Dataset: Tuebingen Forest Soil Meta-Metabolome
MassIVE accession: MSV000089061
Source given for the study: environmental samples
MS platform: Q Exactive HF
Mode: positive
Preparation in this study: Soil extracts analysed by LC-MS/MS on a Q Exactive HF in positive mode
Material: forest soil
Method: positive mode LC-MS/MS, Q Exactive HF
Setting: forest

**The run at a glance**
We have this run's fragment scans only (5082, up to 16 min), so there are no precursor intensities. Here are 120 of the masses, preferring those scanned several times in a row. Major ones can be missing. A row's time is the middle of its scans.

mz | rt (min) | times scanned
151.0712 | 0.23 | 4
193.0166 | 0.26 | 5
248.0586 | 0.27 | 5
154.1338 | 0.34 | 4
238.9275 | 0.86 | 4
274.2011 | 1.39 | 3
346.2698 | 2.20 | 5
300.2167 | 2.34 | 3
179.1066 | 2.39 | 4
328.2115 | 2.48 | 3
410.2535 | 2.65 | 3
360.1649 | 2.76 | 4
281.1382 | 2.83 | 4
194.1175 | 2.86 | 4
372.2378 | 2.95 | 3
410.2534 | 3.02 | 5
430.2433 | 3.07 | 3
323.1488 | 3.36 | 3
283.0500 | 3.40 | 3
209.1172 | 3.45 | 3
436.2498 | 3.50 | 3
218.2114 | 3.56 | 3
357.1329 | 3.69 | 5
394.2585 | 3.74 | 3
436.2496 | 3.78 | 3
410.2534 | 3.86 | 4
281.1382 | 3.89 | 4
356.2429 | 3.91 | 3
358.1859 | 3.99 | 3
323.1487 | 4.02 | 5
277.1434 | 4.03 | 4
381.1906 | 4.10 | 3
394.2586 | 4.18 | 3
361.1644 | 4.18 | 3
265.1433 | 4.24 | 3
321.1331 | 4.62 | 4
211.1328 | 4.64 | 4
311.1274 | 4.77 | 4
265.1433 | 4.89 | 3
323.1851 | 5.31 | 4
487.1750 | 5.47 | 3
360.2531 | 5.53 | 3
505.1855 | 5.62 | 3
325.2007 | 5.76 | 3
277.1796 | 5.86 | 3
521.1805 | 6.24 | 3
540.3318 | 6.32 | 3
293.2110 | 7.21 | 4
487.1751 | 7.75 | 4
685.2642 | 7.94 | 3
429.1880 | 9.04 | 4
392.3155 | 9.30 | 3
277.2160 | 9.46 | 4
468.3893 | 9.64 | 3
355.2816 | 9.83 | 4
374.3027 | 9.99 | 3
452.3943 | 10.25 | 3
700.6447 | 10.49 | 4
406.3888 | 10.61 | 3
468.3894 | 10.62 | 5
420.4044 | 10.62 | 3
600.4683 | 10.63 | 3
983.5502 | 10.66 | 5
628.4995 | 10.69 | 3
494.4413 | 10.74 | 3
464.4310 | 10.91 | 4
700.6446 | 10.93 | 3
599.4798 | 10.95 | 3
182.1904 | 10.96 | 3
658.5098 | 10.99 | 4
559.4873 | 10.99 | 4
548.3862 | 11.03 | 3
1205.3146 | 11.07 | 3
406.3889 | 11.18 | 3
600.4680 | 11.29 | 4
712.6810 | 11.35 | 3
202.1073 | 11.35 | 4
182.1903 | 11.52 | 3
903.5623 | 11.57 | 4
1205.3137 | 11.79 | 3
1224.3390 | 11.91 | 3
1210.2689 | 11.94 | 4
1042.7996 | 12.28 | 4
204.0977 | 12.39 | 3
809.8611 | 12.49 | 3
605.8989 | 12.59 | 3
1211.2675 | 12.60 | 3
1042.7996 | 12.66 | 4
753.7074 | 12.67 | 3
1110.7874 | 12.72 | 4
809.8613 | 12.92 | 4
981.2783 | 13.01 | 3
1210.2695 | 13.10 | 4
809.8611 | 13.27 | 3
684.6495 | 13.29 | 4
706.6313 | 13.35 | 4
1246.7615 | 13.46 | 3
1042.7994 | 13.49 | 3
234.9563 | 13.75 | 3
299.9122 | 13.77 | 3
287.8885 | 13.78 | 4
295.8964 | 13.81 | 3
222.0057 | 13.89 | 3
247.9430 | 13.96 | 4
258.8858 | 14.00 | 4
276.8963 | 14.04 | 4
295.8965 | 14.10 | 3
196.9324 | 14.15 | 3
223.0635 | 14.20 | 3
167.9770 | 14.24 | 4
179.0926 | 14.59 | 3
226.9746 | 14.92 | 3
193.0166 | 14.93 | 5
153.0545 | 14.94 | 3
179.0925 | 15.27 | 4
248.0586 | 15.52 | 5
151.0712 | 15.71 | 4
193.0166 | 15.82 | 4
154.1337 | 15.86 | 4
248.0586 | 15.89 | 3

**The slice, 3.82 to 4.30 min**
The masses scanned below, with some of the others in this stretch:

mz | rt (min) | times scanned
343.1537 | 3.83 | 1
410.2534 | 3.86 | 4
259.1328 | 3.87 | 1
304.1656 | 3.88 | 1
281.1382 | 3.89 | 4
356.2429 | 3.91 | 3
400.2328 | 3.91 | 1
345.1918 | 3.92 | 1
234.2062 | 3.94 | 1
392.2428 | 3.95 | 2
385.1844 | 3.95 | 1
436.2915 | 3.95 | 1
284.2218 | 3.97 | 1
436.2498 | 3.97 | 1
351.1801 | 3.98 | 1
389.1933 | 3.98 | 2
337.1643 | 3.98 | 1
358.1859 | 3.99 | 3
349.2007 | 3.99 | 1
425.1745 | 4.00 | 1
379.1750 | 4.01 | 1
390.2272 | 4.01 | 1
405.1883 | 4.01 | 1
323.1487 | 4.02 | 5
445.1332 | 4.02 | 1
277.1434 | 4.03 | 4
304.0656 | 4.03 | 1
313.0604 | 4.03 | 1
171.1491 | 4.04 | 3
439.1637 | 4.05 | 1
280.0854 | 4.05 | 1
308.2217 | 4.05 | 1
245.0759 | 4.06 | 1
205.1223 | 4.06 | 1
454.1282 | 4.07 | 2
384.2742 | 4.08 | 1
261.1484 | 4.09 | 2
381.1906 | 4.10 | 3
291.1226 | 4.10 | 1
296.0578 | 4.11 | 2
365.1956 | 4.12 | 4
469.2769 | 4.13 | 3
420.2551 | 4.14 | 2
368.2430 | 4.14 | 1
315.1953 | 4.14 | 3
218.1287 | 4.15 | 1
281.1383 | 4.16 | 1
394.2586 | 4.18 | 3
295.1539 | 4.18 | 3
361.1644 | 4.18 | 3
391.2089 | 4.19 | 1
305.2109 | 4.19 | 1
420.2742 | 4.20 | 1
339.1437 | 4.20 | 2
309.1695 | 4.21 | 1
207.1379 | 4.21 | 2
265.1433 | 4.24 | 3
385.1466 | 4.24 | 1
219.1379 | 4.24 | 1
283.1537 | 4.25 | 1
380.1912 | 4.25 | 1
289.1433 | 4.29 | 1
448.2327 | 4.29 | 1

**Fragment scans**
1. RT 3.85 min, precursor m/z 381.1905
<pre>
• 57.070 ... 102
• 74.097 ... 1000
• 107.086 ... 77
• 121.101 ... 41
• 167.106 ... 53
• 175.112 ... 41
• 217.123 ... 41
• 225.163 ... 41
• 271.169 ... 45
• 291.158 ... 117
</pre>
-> Ion C20H29O7+, likely [M+H]+ of C20H28O7; structure open. Some main peaks are unassigned, so the spectrum may be mixed.

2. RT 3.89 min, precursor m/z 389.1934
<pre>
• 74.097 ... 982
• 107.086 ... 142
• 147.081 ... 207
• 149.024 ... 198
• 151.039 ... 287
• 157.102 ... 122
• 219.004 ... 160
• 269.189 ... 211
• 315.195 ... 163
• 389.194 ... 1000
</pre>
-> Ion C20H30NaO6+, likely [M+Na]+ of C20H30O6; structure open.
Peaks: 389.194 = C20H30NaO6+ (precursor) | 269.189 = C19H25O+ | 157.102 = C12H13+ | 151.039 = C8H7O3+ | 149.024 = C8H5O3+ | 107.086 = C8H11+

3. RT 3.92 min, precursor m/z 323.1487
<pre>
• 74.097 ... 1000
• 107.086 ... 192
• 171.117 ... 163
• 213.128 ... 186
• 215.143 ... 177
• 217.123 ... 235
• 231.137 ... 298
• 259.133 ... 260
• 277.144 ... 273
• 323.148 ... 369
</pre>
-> Ion C17H23O6+, likely [M+H]+ of C17H22O6; structure open.
Candidates for C17H22O6 [M+H]+, with the chance of each: CC(C)(C)C12CC3OC(=O)C4(CCCC34C13COC(=O)C3O)O2, p=0.07 | CC1CCC23C4C(=O)OC2(OC2OC(=O)C4C2(C)C3(C)C)C1O, p=0.03 | none of these, p=0.90
Peaks: 323.148 = C17H23O6+ (precursor) | 277.144 = C16H21O4+ (loss of CH2O2) | 259.133 = C16H19O3+ (loss of CH2O2 + H2O) | 231.137 = C15H19O2+ (loss of C2H4O4) | 217.123 = C14H17O2+ (loss of C3H6O4) | 215.143 = C15H19O+ (loss of C2H4O5) | 213.128 = C15H17O+ (loss of C2H6O5) | 171.117 = C13H15+ (loss of C4H8O6) | 107.086 = C8H11+

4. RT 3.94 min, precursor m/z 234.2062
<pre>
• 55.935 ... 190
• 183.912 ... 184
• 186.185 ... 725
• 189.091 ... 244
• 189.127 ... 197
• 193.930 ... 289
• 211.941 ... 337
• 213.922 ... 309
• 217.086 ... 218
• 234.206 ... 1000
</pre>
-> Tentative composition C12H28NO3+. Some main peaks are unassigned, so the spectrum may be mixed.

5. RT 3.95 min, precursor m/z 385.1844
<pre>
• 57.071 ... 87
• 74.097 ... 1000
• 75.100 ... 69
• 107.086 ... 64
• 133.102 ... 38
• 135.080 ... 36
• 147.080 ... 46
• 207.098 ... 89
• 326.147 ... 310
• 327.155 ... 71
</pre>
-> By mass alone: 107.086 C8H11+, 74.097 C4H12N+. Candidate ion formulas, none certain: C13H30N4O7P+ 0.18. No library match.

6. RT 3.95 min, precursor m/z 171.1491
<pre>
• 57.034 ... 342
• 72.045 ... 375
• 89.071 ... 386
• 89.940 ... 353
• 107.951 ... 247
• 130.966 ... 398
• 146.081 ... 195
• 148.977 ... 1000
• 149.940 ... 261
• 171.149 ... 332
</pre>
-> Tentative composition C9H19N2O+. Some main peaks are unassigned, so the spectrum may be mixed.

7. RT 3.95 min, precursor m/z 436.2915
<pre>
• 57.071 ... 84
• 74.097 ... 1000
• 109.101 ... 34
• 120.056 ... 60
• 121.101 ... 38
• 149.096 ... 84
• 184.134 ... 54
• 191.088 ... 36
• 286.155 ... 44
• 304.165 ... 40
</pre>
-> By mass alone: 120.056 C6H6N3+, 74.097 C4H12N+. Candidate ion formulas, none certain: C22H38N5O4+ 0.28; C21H42NO8+ 0.12. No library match.

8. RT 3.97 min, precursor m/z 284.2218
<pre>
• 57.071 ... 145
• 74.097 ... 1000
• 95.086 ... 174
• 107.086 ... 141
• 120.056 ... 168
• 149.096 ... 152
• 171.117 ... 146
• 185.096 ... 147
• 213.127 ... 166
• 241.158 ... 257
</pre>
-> Tentative composition C16H30NO3+.
Peaks: 171.117 = C13H15+ | 107.086 = C8H11+ (loss of C8H19NO3) | 95.086 = C7H11+ (loss of C9H19NO3) | 57.071 = C4H9+

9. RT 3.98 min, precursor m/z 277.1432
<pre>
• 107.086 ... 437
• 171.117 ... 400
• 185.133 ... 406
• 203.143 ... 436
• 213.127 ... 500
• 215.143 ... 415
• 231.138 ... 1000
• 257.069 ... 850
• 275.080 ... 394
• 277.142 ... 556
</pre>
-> Ion formula C16H21O4+; adduct and structure open.
Peaks: 277.142 = C16H21O4+ (precursor) | 231.138 = C15H19O2+ (loss of CH2O2) | 215.143 = C15H19O+ (loss of CH2O3) | 213.127 = C15H17O+ (loss of CH2O2 + H2O) | 203.143 = C14H19O+ (loss of C2H2O3) | 185.133 = C14H17+ (loss of C2H4O4) | 171.117 = C13H15+ (loss of C3H6O4) | 107.086 = C8H11+ (loss of C8H10O4)

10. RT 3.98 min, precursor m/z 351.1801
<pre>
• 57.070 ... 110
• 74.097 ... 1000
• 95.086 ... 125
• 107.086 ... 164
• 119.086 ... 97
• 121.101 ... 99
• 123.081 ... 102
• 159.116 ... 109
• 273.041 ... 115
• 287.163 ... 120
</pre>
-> Ion C19H27O6+, likely [M+H]+ of C19H26O6; structure open. Some main peaks are unassigned, so the spectrum may be mixed.

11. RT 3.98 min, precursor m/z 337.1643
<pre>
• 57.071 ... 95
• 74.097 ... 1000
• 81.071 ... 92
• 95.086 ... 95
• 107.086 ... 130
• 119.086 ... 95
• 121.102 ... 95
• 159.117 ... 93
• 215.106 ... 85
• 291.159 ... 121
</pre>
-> Ion C18H25O6+, likely [M+H]+ of C18H24O6; structure open. Some main peaks are unassigned, so the spectrum may be mixed.

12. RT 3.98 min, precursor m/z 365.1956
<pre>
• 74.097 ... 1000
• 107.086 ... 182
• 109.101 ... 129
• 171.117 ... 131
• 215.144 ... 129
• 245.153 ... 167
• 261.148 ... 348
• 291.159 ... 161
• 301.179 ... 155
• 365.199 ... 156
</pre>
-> Ion C20H29O6+, likely [M+H]+ of C20H28O6; structure open.
Peaks: 365.199 = C20H29O6+ (precursor) | 291.159 = C17H23O4+ (loss of C3H6O2) | 261.148 = C16H21O3+ (loss of C4H8O3) | 245.153 = C16H21O2+ (loss of C4H8O4) | 215.144 = C15H19O+ (loss of C5H10O5) | 171.117 = C13H15+ (loss of C7H14O6) | 109.101 = C8H13+ | 107.086 = C8H11+

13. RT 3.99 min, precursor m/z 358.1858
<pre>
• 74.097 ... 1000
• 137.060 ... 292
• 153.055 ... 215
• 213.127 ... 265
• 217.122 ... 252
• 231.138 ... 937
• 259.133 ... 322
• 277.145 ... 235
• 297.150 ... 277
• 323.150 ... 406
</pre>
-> Ion formula C17H28NO7+; adduct and structure open.
Peaks: 323.150 = C17H23O6+ (loss of H2O + NH3) | 259.133 = C16H19O3+ | 231.138 = C15H19O2+ | 217.122 = C14H17O2+ | 213.127 = C15H17O+ | 153.055 = C8H9O3+ | 137.060 = C8H9O2+

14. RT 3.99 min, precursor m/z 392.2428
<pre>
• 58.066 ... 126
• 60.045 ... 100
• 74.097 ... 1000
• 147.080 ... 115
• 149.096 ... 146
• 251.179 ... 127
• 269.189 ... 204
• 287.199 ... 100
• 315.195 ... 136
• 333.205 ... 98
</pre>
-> Ion formula C22H34NO5+; adduct and structure open.
Peaks: 315.195 = C20H27O3+ (loss of C2H7NO2) | 251.179 = C19H23+ | 74.097 = C4H12N+ | 60.045 = C2H6NO+ | 58.066 = C3H8N+

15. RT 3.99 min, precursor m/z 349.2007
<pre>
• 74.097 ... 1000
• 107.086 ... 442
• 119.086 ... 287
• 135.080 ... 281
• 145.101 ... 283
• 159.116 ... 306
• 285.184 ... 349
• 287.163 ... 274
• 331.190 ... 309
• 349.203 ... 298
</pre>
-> Ion C20H29O5+, likely [M+H]+ of C20H28O5; structure open.
Peaks: 349.203 = C20H29O5+ (precursor) | 331.190 = C20H27O4+ (loss of H2O) | 135.080 = C9H11O+ | 119.086 = C9H11+ | 107.086 = C8H11+

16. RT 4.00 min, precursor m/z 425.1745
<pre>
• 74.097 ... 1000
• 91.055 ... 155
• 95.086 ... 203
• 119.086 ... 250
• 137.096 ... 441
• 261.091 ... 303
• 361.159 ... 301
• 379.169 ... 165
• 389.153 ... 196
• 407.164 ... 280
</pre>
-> Mass differences fit H2O to 407.164, CH2O2 to 379.169, CH2O2 + H2O to 361.159. By mass alone: 137.096 C9H13O+, 119.086 C9H11+, 95.086 C7H11+, 91.055 C7H7+, 74.097 C4H12N+. Often a marker: 91.055 (benzyl or tropylium); isomers are possible. Candidate ion formulas, none certain: C20H29N2O6S+ 0.22. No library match.

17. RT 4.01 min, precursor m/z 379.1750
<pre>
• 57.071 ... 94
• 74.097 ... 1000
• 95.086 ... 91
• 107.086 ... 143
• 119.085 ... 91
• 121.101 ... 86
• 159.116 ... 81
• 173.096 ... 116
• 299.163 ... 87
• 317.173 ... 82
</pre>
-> Ion C20H27O7+, likely [M+H]+ of C20H26O7; structure open. Some main peaks are unassigned, so the spectrum may be mixed.

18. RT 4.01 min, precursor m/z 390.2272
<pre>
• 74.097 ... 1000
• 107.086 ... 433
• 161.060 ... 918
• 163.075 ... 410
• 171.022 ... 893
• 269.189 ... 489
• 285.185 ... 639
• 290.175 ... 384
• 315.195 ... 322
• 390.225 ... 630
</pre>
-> By mass alone: 107.086 C8H11+, 74.097 C4H12N+. No confident formula. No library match.

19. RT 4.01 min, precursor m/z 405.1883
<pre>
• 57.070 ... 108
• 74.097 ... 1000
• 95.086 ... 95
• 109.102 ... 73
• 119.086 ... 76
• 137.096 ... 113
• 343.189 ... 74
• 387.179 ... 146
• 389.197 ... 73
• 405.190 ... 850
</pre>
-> Tentative composition C20H30NaO7+.

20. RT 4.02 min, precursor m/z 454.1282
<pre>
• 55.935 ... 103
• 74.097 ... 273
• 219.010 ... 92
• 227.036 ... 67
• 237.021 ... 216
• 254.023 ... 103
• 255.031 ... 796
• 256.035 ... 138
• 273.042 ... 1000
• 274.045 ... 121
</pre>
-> Candidate ion formulas, none certain: C19H24N3O8S+ 0.63. The first would be C19H23N3O8S as [M+H]+. Assuming C19H24N3O8S+: fragment formulas: 254.023 C9H8N3O4S+, 74.097 C4H12N+. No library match.

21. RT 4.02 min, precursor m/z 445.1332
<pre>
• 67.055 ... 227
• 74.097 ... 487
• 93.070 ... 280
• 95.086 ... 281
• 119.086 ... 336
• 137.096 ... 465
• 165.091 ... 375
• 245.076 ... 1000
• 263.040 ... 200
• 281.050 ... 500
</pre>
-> By mass alone: 137.096 C9H13O+, 119.086 C9H11+, 95.086 C7H11+, 93.070 C7H9+, 67.055 C5H7+. No confident formula. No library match.

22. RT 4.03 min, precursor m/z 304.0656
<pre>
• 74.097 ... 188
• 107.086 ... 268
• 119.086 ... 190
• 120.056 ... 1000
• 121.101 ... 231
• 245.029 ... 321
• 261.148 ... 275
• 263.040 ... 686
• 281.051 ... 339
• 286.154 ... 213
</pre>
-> By mass alone: 120.056 C6H6N3+, 119.086 C9H11+, 107.086 C8H11+, 74.097 C4H12N+. No confident formula. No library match.

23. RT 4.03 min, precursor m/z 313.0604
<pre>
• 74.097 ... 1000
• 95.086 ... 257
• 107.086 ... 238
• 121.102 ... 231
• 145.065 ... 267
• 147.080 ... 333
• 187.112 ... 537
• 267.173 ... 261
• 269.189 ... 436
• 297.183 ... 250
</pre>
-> By mass alone: 107.086 C8H11+, 74.097 C4H12N+. No confident formula. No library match.

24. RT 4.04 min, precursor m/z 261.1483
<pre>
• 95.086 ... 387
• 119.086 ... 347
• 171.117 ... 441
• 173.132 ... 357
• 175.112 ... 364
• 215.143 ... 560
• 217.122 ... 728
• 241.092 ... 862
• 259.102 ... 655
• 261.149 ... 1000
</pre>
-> Ion formula C16H21O3+; adduct and structure open.
Peaks: 261.149 = C16H21O3+ (precursor) | 217.122 = C14H17O2+ (loss of C2H4O) | 215.143 = C15H19O+ (loss of CH2O2) | 175.112 = C12H15O+ (loss of C4H6O2) | 173.132 = C13H17+ (loss of C3H4O3) | 171.117 = C13H15+ (loss of C3H6O3) | 119.086 = C9H11+ (loss of C7H10O3) | 95.086 = C7H11+ (loss of C9H10O3)

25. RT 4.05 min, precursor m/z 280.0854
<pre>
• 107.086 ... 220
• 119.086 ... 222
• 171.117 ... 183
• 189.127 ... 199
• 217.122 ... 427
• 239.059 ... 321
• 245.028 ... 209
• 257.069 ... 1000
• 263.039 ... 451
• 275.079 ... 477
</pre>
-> By mass alone: 119.086 C9H11+, 107.086 C8H11+. No confident formula. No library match.

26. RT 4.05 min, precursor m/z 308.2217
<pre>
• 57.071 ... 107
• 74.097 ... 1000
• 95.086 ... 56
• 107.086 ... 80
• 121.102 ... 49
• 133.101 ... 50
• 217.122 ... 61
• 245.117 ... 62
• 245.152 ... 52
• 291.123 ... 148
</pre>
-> Ion formula C18H30NO3+; adduct and structure open.
Peaks: 107.086 = C8H11+ | 95.086 = C7H11+ | 57.071 = C4H9+

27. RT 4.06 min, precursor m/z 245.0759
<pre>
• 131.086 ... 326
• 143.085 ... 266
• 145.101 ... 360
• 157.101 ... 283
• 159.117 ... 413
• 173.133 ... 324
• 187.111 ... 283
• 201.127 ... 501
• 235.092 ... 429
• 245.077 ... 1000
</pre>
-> By mass alone: 157.101 C12H13+. No confident formula. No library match.

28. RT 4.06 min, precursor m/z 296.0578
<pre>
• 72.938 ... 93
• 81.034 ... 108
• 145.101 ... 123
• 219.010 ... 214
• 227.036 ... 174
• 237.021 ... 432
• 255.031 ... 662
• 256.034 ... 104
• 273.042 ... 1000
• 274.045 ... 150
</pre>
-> Probably not a sample metabolite as such: iron adduct ion, FeC12H18NO4+.

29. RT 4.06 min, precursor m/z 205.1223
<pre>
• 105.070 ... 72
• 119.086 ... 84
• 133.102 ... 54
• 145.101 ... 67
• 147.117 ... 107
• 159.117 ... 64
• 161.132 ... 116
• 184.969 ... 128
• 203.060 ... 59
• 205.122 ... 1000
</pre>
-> Ion formula C13H17O2+; adduct and structure open.
Peaks: 205.122 = C13H17O2+ (precursor) | 161.132 = C12H17+ (loss of CO2) | 119.086 = C9H11+ (loss of C4H6O2) | 105.070 = C8H9+ (loss of C5H8O2)

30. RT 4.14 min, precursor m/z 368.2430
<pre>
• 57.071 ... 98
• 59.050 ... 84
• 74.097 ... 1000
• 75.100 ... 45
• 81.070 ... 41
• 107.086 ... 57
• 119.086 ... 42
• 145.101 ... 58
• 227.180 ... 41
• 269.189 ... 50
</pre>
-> Ion formula C20H34NO5+; adduct and structure open.
Peaks: 227.180 = C17H23+ | 119.086 = C9H11+ | 107.086 = C8H11+ | 81.070 = C6H9+ | 59.050 = C3H7O+ | 57.071 = C4H9+

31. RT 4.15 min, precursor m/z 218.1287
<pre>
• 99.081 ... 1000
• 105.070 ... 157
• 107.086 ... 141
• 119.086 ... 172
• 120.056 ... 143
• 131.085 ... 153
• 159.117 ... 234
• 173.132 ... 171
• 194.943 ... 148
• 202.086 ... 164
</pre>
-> Candidate ion formulas, none certain: C12H16N3O+ 0.80. The first would be C12H15N3O as [M+H]+. Assuming C12H16N3O+: fragments: 120.056 C6H6N3+, 119.086 C9H11+, 107.086 C8H11+, 105.070 C8H9+, 99.081 C6H11O+. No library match.

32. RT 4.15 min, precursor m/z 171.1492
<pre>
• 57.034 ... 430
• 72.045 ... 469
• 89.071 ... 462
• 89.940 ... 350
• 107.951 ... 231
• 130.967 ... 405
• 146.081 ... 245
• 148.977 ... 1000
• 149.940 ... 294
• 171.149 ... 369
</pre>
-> Ion C9H19N2O+, likely [M+H]+ of C9H18N2O; structure open. Some main peaks are unassigned, so the spectrum may be mixed.

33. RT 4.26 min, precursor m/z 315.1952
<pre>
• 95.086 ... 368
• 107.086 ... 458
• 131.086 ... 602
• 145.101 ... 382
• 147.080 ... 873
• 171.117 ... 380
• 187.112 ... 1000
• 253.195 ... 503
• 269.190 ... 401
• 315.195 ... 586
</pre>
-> Ion formula C20H27O3+; adduct and structure open.
Candidates, with the chance of each: CC(C)c1ccc2c(c1)C(=O)CC1C(C)(C(=O)O)CCCC21C as [M+H]+, p=0.14 | 12-Oxograndiflorenic acid, C=C1CC23CCC4C(C)(C(=O)O)CCCC4(C)C2=CC(=O)C1C3 as [M+H]+, p=0.12 | CC(C)c1ccc2c(c1)C(OO)CC1C(C)(C(=O)O)CCCC21C as [M+H-H2O]+, p=0.05 | C=C(CO)c1ccc2c(c1)CCC1C(C)(C(=O)O)CCCC21C as [M+H]+, p=0.04 | none of these, p=0.65
Peaks: 315.195 = C20H27O3+ (precursor) | 269.190 = C19H25O+ (loss of CH2O2) | 253.195 = C19H25+ (loss of CH2O3) | 187.112 = C13H15O+ (loss of C7H12O2) | 171.117 = C13H15+ (loss of C7H12O3) | 107.086 = C8H11+ | 95.086 = C7H11+

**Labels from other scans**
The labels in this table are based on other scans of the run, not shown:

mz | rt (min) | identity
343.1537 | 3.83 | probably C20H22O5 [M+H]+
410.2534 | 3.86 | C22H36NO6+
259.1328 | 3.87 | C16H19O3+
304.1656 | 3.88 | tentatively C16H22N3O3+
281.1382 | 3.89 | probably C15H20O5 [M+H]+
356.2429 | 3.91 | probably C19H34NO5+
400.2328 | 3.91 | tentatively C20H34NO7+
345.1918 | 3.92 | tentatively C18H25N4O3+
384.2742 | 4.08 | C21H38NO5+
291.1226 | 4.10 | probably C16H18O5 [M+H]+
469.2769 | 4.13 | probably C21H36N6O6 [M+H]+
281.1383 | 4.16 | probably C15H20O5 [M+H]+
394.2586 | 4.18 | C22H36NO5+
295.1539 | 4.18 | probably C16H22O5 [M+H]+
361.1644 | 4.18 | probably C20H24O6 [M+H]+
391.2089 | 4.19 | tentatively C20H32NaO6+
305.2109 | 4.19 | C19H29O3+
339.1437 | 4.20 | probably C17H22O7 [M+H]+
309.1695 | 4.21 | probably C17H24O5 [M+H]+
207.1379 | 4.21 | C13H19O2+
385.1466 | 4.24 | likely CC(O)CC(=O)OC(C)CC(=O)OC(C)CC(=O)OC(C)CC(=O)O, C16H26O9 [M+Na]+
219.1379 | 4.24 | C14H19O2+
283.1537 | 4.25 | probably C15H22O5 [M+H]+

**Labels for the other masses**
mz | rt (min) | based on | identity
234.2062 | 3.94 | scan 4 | tentatively C12H28NO3+ (the spectrum may be mixed)
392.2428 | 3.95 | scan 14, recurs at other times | C22H34NO5+ (perhaps background, or a peak's tail)
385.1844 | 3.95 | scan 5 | unlabelled
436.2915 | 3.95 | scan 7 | unlabelled
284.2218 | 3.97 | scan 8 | tentatively C16H30NO3+
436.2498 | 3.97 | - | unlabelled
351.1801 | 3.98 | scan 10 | probably C19H26O6 [M+H]+ (the spectrum may be mixed)
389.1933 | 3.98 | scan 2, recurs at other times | probably C20H30O6 [M+Na]+ (perhaps background, or a peak's tail)
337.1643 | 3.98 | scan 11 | probably C18H24O6 [M+H]+ (the spectrum may be mixed)
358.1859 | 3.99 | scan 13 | C17H28NO7+
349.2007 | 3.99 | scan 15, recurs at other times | probably C20H28O5 [M+H]+ (perhaps background, or a peak's tail)
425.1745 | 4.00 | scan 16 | unlabelled
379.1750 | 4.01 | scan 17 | probably C20H26O7 [M+H]+ (the spectrum may be mixed)
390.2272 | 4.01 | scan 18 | unlabelled
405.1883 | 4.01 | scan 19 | tentatively C20H30NaO7+
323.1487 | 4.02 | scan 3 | probably C17H22O6 [M+H]+
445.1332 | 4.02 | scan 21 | unlabelled
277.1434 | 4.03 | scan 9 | C16H21O4+
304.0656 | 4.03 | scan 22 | unlabelled
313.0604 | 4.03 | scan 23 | unlabelled
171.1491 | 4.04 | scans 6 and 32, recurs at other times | probably C9H18N2O [M+H]+ (the spectrum may be mixed) (perhaps background, or a peak's tail)
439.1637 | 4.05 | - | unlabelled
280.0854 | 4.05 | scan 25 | unlabelled
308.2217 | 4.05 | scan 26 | C18H30NO3+
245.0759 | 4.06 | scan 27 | unlabelled
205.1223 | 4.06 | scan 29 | C13H17O2+, in a PEG-type series, so probably a contaminant
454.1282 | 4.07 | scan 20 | unlabelled
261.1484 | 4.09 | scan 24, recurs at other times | C16H21O3+ (perhaps background, or a peak's tail)
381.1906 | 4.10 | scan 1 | probably C20H28O7 [M+H]+ (the spectrum may be mixed)
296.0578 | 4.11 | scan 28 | probably an iron adduct ion
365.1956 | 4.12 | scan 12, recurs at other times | probably C20H28O6 [M+H]+ (perhaps background, or a peak's tail)
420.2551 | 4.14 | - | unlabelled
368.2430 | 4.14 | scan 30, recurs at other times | C20H34NO5+ (perhaps background, or a peak's tail)
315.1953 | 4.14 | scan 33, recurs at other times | C20H27O3+ (perhaps background, or a peak's tail)
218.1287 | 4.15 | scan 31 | unlabelled
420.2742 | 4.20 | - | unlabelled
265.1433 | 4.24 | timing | probably [M+H-H2O]+ of the molecule that gives 283.1537 (C15H22O5)
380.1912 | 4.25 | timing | probably [M+NH4]+ of the molecule that gives 385.1466 (C16H26O9)
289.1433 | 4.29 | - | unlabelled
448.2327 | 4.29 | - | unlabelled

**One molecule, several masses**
- At 4.24 min, 2 masses probably come from one molecule, likely CC(O)CC(=O)OC(C)CC(=O)OC(C)CC(=O)OC(C)CC(=O)O (C16H26O9): 385.1466 [M+Na]+ and 380.1912 [M+NH4]+.
- At 4.25 min, 2 masses probably come from one molecule, C15H22O5: 283.1537 [M+H]+ and 265.1433 [M+H-H2O]+.